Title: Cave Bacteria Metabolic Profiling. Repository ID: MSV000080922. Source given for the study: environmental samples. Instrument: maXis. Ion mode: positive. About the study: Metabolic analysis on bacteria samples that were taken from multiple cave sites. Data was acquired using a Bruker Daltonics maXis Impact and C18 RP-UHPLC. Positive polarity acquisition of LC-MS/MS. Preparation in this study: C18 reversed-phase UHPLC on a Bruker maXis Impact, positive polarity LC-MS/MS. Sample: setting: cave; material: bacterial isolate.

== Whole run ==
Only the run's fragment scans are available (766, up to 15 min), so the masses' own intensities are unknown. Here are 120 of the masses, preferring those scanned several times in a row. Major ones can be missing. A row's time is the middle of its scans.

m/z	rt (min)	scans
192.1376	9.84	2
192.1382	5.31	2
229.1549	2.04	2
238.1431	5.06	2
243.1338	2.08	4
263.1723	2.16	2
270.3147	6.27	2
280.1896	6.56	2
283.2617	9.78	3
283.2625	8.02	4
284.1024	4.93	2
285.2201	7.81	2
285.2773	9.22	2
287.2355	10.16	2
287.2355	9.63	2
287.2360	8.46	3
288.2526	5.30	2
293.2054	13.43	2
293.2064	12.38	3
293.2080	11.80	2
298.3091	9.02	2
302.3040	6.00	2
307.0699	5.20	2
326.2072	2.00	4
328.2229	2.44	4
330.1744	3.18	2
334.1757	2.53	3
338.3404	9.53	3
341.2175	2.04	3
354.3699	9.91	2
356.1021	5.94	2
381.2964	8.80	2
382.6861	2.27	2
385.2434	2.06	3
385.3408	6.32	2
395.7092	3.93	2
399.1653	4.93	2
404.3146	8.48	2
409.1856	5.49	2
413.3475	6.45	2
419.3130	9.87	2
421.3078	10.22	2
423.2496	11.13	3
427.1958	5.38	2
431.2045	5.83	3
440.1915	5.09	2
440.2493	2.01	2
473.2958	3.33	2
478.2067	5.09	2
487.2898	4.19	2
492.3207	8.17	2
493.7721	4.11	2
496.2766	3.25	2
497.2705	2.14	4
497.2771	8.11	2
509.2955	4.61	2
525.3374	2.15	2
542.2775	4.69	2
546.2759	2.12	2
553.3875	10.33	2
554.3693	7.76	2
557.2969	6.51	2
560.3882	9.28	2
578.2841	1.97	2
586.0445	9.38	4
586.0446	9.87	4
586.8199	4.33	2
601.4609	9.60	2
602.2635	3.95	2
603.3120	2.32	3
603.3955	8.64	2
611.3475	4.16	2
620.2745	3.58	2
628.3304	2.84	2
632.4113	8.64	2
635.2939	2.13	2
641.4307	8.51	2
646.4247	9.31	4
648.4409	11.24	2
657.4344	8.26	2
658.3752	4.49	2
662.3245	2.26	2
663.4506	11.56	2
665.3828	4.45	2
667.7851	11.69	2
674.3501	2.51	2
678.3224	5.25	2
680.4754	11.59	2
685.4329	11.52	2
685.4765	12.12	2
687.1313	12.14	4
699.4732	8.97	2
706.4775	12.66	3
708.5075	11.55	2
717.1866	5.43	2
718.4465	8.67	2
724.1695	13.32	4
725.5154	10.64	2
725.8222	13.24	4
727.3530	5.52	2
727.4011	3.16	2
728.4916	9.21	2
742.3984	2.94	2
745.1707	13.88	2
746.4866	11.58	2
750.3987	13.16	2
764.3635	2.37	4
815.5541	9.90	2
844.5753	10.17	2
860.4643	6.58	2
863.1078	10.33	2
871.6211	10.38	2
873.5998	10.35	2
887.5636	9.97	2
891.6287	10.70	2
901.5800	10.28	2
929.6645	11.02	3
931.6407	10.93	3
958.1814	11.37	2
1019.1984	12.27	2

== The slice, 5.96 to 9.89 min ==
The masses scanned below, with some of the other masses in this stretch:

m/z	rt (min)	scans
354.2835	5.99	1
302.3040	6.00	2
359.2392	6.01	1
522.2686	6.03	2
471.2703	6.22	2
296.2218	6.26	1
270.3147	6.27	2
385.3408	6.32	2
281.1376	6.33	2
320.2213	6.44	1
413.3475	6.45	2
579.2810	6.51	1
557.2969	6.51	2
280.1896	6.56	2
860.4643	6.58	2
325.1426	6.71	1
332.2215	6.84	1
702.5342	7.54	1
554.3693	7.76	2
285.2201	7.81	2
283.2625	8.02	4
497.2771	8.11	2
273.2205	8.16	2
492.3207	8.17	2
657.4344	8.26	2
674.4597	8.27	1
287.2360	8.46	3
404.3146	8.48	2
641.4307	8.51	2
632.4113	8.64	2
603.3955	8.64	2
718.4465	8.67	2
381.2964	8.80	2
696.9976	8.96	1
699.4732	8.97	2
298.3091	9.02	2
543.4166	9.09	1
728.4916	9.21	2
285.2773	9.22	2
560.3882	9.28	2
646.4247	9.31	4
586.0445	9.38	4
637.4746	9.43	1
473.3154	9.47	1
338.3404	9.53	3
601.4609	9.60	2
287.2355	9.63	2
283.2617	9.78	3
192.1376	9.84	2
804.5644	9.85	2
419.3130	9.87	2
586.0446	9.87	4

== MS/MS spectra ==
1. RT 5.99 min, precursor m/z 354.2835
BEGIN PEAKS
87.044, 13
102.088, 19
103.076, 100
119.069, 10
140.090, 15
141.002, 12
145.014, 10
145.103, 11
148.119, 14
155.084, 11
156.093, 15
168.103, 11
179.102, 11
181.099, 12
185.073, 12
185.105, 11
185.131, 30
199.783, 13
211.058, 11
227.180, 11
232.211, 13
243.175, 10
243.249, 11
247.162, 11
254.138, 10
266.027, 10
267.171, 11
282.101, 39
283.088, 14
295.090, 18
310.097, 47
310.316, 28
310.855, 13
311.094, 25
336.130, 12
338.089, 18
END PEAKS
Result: Low-mass fragments fit 119.069 C5H11O3+, 87.044 C4H7O2+. No formula scored well. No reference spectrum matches.

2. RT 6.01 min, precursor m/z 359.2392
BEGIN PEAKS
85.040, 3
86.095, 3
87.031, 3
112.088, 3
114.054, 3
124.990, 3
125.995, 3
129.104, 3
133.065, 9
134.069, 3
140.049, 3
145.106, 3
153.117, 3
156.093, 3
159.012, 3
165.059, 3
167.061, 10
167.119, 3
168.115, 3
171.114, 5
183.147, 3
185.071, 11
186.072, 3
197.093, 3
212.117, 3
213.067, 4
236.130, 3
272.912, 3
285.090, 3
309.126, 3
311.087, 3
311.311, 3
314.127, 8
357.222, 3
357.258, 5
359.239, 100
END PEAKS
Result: Low-mass fragments fit 86.095 C5H12N+, 85.040 C3H5N2O+. Commonly read as 86.095 (leucine or isoleucine immonium), though other structures fit. No formula scored well. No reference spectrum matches.

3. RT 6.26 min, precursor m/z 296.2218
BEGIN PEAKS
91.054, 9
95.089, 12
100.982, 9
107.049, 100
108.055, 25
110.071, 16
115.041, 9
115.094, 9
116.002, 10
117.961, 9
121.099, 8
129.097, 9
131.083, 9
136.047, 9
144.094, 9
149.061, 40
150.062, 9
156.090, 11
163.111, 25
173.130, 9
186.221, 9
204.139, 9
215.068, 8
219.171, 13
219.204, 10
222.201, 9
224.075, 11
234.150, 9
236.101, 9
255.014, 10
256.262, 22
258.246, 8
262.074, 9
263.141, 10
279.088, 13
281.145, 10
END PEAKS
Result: Best ion formula, uncertain: C17H30NO3+.

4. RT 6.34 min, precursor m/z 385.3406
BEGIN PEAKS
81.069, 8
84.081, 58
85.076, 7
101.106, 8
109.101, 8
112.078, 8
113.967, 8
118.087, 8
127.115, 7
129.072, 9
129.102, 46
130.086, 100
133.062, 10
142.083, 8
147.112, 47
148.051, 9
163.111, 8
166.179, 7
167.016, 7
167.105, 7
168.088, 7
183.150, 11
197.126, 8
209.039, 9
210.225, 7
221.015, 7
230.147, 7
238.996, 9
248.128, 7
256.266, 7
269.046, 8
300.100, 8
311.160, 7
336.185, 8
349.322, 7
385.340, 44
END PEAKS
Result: Tentatively Lys-C16:0, CCCCCCCCCCCCCCCC(=O)NC(CCCCN)C(=O)O or a related isomer (C22H44N2O3, [M+H]+).
Ranked candidates for C22H44N2O3 [M+H]+:
  Lys-C16:0, CCCCCCCCCCCCCCCC(=O)NC(CCCCN)C(=O)O 0.21
  2-amino-6-(hexadecanoylamino)hexanoic acid, CCCCCCCCCCCCCCCC(=O)NCCCCC(N)C(=O)O 0.17
  something else 0.62

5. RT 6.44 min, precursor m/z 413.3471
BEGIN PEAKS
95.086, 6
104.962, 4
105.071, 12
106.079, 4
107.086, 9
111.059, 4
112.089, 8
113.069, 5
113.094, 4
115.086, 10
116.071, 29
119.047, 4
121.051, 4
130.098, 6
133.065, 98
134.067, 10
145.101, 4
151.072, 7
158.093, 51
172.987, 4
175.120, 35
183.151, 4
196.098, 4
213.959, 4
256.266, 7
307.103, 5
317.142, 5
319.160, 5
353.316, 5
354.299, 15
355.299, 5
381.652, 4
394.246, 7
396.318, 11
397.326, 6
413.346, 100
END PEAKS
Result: Neutral losses: NH3 to 396.318. [M+H]+ of C22H44N4O3; probably C16:0 N-Acyl Arginine, CCCCCCCCCCCCCCCC(=O)NC(CCCN=C(N)N)C(=O)O or a near isomer.
Ranked candidates for C22H44N4O3 [M+H]+:
  C16:0 N-Acyl Arginine, CCCCCCCCCCCCCCCC(=O)NC(CCCN=C(N)N)C(=O)O 0.36
  something else 0.64

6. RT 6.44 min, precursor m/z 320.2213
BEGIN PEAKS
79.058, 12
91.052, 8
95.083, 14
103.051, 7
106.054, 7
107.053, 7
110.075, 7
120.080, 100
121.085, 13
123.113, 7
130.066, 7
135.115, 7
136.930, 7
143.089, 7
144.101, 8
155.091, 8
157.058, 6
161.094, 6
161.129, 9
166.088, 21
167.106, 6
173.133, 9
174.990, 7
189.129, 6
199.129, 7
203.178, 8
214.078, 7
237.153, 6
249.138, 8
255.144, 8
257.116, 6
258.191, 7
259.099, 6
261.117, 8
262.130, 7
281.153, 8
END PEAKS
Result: Tentatively Phe-C10:0, CCCCCCCCCC(=O)NC(Cc1ccccc1)C(=O)O or a related isomer (C19H29NO3, [M+H]+).
Ranked candidates for C19H29NO3 [M+H]+:
  Phe-C10:0, CCCCCCCCCC(=O)NC(Cc1ccccc1)C(=O)O 0.31
  2-(3,7-dimethyloctanoylamino)-3-phenylpropanoic acid, CC(C)CCCC(C)CC(=O)NC(Cc1ccccc1)C(=O)O 0.03
  something else 0.66

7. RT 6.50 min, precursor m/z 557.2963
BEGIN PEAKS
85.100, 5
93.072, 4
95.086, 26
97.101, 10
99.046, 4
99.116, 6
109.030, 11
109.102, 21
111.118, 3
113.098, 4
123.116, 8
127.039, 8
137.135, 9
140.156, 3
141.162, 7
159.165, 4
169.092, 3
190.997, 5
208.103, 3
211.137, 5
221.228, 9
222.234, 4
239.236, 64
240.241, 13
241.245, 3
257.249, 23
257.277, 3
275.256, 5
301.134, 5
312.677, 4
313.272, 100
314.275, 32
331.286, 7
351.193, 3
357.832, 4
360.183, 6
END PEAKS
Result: Tentatively the lipid SQMG 16:0 (C25H48O11S, [M+H]+).

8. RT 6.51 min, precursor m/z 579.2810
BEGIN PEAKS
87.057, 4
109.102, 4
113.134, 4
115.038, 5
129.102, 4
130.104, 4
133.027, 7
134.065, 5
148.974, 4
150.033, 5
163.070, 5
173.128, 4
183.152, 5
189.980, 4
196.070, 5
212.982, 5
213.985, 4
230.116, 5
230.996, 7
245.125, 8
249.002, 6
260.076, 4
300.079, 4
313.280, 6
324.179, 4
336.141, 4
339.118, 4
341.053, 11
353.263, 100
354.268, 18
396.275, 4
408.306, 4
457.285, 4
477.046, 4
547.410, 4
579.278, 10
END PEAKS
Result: Elutes with scan 7, and together they fit one molecule, C25H48O11S, as [M+H]+ there and [M+Na]+ here. Tentatively the lipid SQMG 16:0 (C25H48O11S, [M+Na]+). This scan alone may not settle the call.

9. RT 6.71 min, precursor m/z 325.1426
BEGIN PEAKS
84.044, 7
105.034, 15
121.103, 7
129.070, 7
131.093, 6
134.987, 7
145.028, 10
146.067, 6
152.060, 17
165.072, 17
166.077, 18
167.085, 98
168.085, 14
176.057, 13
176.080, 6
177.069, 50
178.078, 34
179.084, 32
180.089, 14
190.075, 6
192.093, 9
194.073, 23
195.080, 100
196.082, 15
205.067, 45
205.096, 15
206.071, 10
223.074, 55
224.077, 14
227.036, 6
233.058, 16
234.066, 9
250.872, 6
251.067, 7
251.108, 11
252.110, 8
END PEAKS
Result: Neutral losses: C6H10O4 to 179.084. Likely formula C20H20O4 ([M+H]+, ion C20H21O4+).
Ranked candidates for C20H20O4 [M+H]+:
  diethyl (E)-2,3-diphenylbut-2-enedioate, CCOC(=O)C(=C(C(=O)OCC)c1ccccc1)c1ccccc1 0.34
  something else 0.66

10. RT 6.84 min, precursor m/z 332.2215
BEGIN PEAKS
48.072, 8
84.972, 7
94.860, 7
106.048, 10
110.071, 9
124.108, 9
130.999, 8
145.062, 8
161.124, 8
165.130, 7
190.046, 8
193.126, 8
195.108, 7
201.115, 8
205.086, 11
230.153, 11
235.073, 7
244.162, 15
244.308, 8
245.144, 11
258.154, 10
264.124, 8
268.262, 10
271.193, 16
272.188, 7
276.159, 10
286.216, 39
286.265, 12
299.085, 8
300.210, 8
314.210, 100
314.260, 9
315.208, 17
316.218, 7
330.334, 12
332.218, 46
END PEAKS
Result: Neutral losses: H2O to 314.210, CH2O2 to 286.216, C4H8 to 276.159. Best ion formula, uncertain: C20H30NO3+.

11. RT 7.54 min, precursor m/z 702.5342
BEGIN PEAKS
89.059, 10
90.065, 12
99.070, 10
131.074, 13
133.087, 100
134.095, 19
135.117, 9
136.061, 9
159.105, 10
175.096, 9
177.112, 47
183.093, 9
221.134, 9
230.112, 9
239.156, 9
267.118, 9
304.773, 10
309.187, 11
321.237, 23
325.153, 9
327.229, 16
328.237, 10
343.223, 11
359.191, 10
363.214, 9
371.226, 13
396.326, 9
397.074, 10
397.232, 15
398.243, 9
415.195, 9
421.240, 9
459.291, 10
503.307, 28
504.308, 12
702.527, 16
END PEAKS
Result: Best ion formula, uncertain: C35H76NO12+.
Ranked candidates for C35H72O12 [M+NH4]+:
  CCCCCCCCCCCCCOCCOCCOCCOCCOCCOCCOCCOCCOCCOCCOCCO 0.14
  something else 0.86

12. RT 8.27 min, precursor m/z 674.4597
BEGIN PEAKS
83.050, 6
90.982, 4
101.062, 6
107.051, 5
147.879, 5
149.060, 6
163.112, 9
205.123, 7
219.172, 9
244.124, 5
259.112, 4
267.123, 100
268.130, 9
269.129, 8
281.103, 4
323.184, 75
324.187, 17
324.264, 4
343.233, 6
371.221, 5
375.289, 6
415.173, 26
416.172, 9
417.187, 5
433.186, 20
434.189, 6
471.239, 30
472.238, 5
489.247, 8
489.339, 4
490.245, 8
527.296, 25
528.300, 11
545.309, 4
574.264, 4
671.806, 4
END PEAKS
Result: Likely CC(C)(C)c1cc(CCC(=O)OCC(CO)(CO)COC(=O)CCc2cc(C(C)(C)C)c(O)c(C(C)(C)C)c2)cc(C(C)(C)C)c1O (C39H60O8, [M+NH4]+). Likely class: Benzene and substituted derivatives.
Ranked candidates for C39H60O8 [M+NH4]+:
  CC(C)(C)c1cc(CCC(=O)OCC(CO)(CO)COC(=O)CCc2cc(C(C)(C)C)c(O)c(C(C)(C)C)c2)cc(C(C)(C)C)c1O 0.74
  something else 0.26

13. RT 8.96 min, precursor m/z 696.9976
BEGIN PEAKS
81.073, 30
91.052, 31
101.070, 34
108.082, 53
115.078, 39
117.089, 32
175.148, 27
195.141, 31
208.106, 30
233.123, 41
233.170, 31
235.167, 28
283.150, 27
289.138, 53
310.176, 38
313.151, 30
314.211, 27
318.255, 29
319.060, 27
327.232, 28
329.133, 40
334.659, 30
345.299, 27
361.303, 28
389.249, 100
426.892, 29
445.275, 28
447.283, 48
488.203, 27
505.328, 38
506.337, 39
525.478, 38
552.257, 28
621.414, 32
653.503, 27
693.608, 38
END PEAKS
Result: Low-mass fragments fit 108.082 C7H10N+, 101.070 C4H9N2O+. No formula scored well. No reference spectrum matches.

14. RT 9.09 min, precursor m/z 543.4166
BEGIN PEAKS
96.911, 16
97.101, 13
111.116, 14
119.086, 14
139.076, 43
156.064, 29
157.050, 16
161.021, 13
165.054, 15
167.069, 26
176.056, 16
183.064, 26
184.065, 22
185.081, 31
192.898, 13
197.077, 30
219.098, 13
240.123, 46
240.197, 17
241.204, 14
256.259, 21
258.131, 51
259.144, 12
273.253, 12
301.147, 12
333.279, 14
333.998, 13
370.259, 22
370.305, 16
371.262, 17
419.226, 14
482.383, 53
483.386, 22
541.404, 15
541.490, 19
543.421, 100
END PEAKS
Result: Low-mass fragments fit 119.086 C9H11+, 111.116 C8H15+, 97.101 C7H13+. No formula scored well. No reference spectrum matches.

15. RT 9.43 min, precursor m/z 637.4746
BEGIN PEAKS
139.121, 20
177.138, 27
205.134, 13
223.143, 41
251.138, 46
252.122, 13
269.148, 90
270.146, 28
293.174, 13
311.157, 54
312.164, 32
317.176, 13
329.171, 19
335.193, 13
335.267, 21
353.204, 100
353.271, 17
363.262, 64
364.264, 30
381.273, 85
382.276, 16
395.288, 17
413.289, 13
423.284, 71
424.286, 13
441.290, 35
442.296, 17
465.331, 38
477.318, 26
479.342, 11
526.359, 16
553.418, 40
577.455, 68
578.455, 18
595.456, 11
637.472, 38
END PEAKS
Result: Neutral losses: C2H4O2 to 577.455. Likely formula C36H64N2O7 ([M+H]+, ion C36H65N2O7+). Another ion of the same compound would help confirm this.

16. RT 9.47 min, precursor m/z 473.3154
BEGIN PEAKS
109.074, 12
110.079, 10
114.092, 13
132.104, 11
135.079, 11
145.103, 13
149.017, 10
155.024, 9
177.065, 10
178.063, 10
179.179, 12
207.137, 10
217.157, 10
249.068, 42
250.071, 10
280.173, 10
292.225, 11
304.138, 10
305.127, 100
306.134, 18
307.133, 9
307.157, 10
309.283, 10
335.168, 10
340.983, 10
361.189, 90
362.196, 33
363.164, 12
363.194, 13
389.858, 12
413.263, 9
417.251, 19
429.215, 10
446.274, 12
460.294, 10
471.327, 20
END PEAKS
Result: Neutral losses: C4H8 to 417.251. Likely formula C29H45O3P ([M+H]+, ion C29H46O3P+). Likely class: Benzene and substituted derivatives. This scan alone may not settle the call.
Ranked candidates for C29H45O3P [M+H]+:
  CC(C)(C)c1ccc(OP(C)(=O)Oc2ccc(C(C)(C)C)cc2C(C)(C)C)c(C(C)(C)C)c1 0.20
  bis(2,4-ditert-butylphenyl) methyl phosphite, COP(Oc1ccc(C(C)(C)C)cc1C(C)(C)C)Oc1ccc(C(C)(C)C)cc1C(C)(C)C 0.11
  Cc1cc(C(C)(C)C)c(OP(O)Oc2ccc(C(C)(C)C)cc2C(C)(C)C)c(C(C)(C)C)c1 0.09
  something else 0.60

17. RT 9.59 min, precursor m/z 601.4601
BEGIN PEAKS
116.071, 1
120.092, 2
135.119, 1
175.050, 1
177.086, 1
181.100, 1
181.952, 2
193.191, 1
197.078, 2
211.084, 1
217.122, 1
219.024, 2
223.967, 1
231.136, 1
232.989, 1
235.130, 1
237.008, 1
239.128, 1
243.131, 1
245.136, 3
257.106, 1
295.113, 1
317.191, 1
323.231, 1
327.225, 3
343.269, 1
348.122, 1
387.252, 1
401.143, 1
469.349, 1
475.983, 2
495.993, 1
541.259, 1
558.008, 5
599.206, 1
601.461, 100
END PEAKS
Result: Low-mass fragments fit 135.119 C10H15+, 116.071 C5H10NO2+. No formula scored well. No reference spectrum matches.

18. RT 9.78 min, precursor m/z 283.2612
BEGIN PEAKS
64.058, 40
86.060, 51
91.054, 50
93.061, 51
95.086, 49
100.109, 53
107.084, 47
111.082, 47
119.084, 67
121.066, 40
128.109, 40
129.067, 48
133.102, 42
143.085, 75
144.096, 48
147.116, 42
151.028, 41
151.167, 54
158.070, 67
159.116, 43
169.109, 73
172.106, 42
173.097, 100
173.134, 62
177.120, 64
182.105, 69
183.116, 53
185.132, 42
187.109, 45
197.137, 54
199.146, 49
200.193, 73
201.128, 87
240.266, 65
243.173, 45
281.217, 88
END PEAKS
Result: Best ion formula, uncertain: C18H35O2+. This scan alone may not settle the call. Much of the strong signal is not assigned to this ion.

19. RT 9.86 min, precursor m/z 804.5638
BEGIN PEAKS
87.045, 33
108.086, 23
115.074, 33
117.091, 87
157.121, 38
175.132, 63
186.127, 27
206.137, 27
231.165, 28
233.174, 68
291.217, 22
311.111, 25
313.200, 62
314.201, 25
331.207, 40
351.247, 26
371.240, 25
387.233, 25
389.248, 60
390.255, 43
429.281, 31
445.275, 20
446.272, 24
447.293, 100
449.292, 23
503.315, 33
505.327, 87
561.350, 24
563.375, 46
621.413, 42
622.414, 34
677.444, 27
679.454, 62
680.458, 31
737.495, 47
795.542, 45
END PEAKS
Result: Low-mass fragments fit 87.045 C4H7O2+. No formula scored well. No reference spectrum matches.

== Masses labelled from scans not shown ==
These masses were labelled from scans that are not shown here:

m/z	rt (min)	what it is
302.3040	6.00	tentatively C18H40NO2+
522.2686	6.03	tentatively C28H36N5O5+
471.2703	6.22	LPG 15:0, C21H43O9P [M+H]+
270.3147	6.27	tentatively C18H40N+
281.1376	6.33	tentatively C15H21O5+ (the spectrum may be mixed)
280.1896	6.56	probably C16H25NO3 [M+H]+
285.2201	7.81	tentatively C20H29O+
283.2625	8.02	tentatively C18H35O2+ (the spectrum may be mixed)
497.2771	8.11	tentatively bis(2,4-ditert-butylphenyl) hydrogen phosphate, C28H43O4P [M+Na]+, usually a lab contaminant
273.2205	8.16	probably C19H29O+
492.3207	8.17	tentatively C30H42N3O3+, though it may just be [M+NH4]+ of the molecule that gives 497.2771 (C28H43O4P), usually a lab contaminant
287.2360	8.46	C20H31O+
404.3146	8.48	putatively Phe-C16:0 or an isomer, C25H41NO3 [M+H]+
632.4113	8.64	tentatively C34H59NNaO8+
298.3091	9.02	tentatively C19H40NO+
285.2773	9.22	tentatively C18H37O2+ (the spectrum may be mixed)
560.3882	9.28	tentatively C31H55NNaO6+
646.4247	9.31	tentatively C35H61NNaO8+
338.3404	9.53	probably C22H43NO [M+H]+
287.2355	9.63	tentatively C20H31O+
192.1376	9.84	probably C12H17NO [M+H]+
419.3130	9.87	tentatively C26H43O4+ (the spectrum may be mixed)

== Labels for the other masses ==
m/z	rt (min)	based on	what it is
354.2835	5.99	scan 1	unknown
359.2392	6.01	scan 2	unknown
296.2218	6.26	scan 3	tentatively C17H30NO3+
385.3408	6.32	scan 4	tentatively Lys-C16:0 or an isomer, C22H44N2O3 [M+H]+
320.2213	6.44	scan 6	tentatively Phe-C10:0 or an isomer, C19H29NO3 [M+H]+
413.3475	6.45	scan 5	likely C16:0 N-Acyl Arginine or an isomer, C22H44N4O3 [M+H]+
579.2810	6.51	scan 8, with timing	probably [M+Na]+ of the molecule that gives 557.2969 (tentatively SQMG 16:0)
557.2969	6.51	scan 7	tentatively SQMG 16:0, C25H48O11S [M+H]+
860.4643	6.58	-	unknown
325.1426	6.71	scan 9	probably C20H20O4 [M+H]+
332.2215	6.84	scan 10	tentatively C20H30NO3+
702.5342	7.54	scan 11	tentatively C35H76NO12+, in a PEG-type series, so probably a contaminant
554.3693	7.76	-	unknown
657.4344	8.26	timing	probably [M+H]+ of the molecule that gives 674.4597 (C39H60O8), usually a lab contaminant
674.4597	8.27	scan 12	likely CC(C)(C)c1cc(CCC(=O)OCC(CO)(CO)COC(=O)CCc2cc(C(C)(C)C)c(O)c(C(C)(C)C)c2)cc(C(C)(C)C)c1O, C39H60O8 [M+NH4]+, usually a lab contaminant
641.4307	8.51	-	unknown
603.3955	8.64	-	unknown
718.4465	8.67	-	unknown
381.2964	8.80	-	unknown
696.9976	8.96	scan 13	unknown
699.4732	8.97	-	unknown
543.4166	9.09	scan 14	unknown
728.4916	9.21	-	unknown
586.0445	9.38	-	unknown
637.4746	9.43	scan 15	probably C36H64N2O7 [M+H]+
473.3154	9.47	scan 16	probably C29H45O3P [M+H]+
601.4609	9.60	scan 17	unknown
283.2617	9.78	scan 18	tentatively C18H35O2+ (the spectrum may be mixed)
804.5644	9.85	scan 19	unknown
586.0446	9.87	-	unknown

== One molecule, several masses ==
- At 6.51 min, 2 masses probably come from one molecule, tentatively SQMG 16:0 (C25H48O11S): 557.2969 [M+H]+ and 579.2810 [M+Na]+.
- At 8.27 min, 2 masses probably come from one molecule, likely CC(C)(C)c1cc(CCC(=O)OCC(CO)(CO)COC(=O)CCc2cc(C(C)(C)C)c(O)c(C(C)(C)C)c2)cc(C(C)(C)C)c1O (C39H60O8), usually a lab contaminant: 674.4597 [M+NH4]+ and 657.4344 [M+H]+.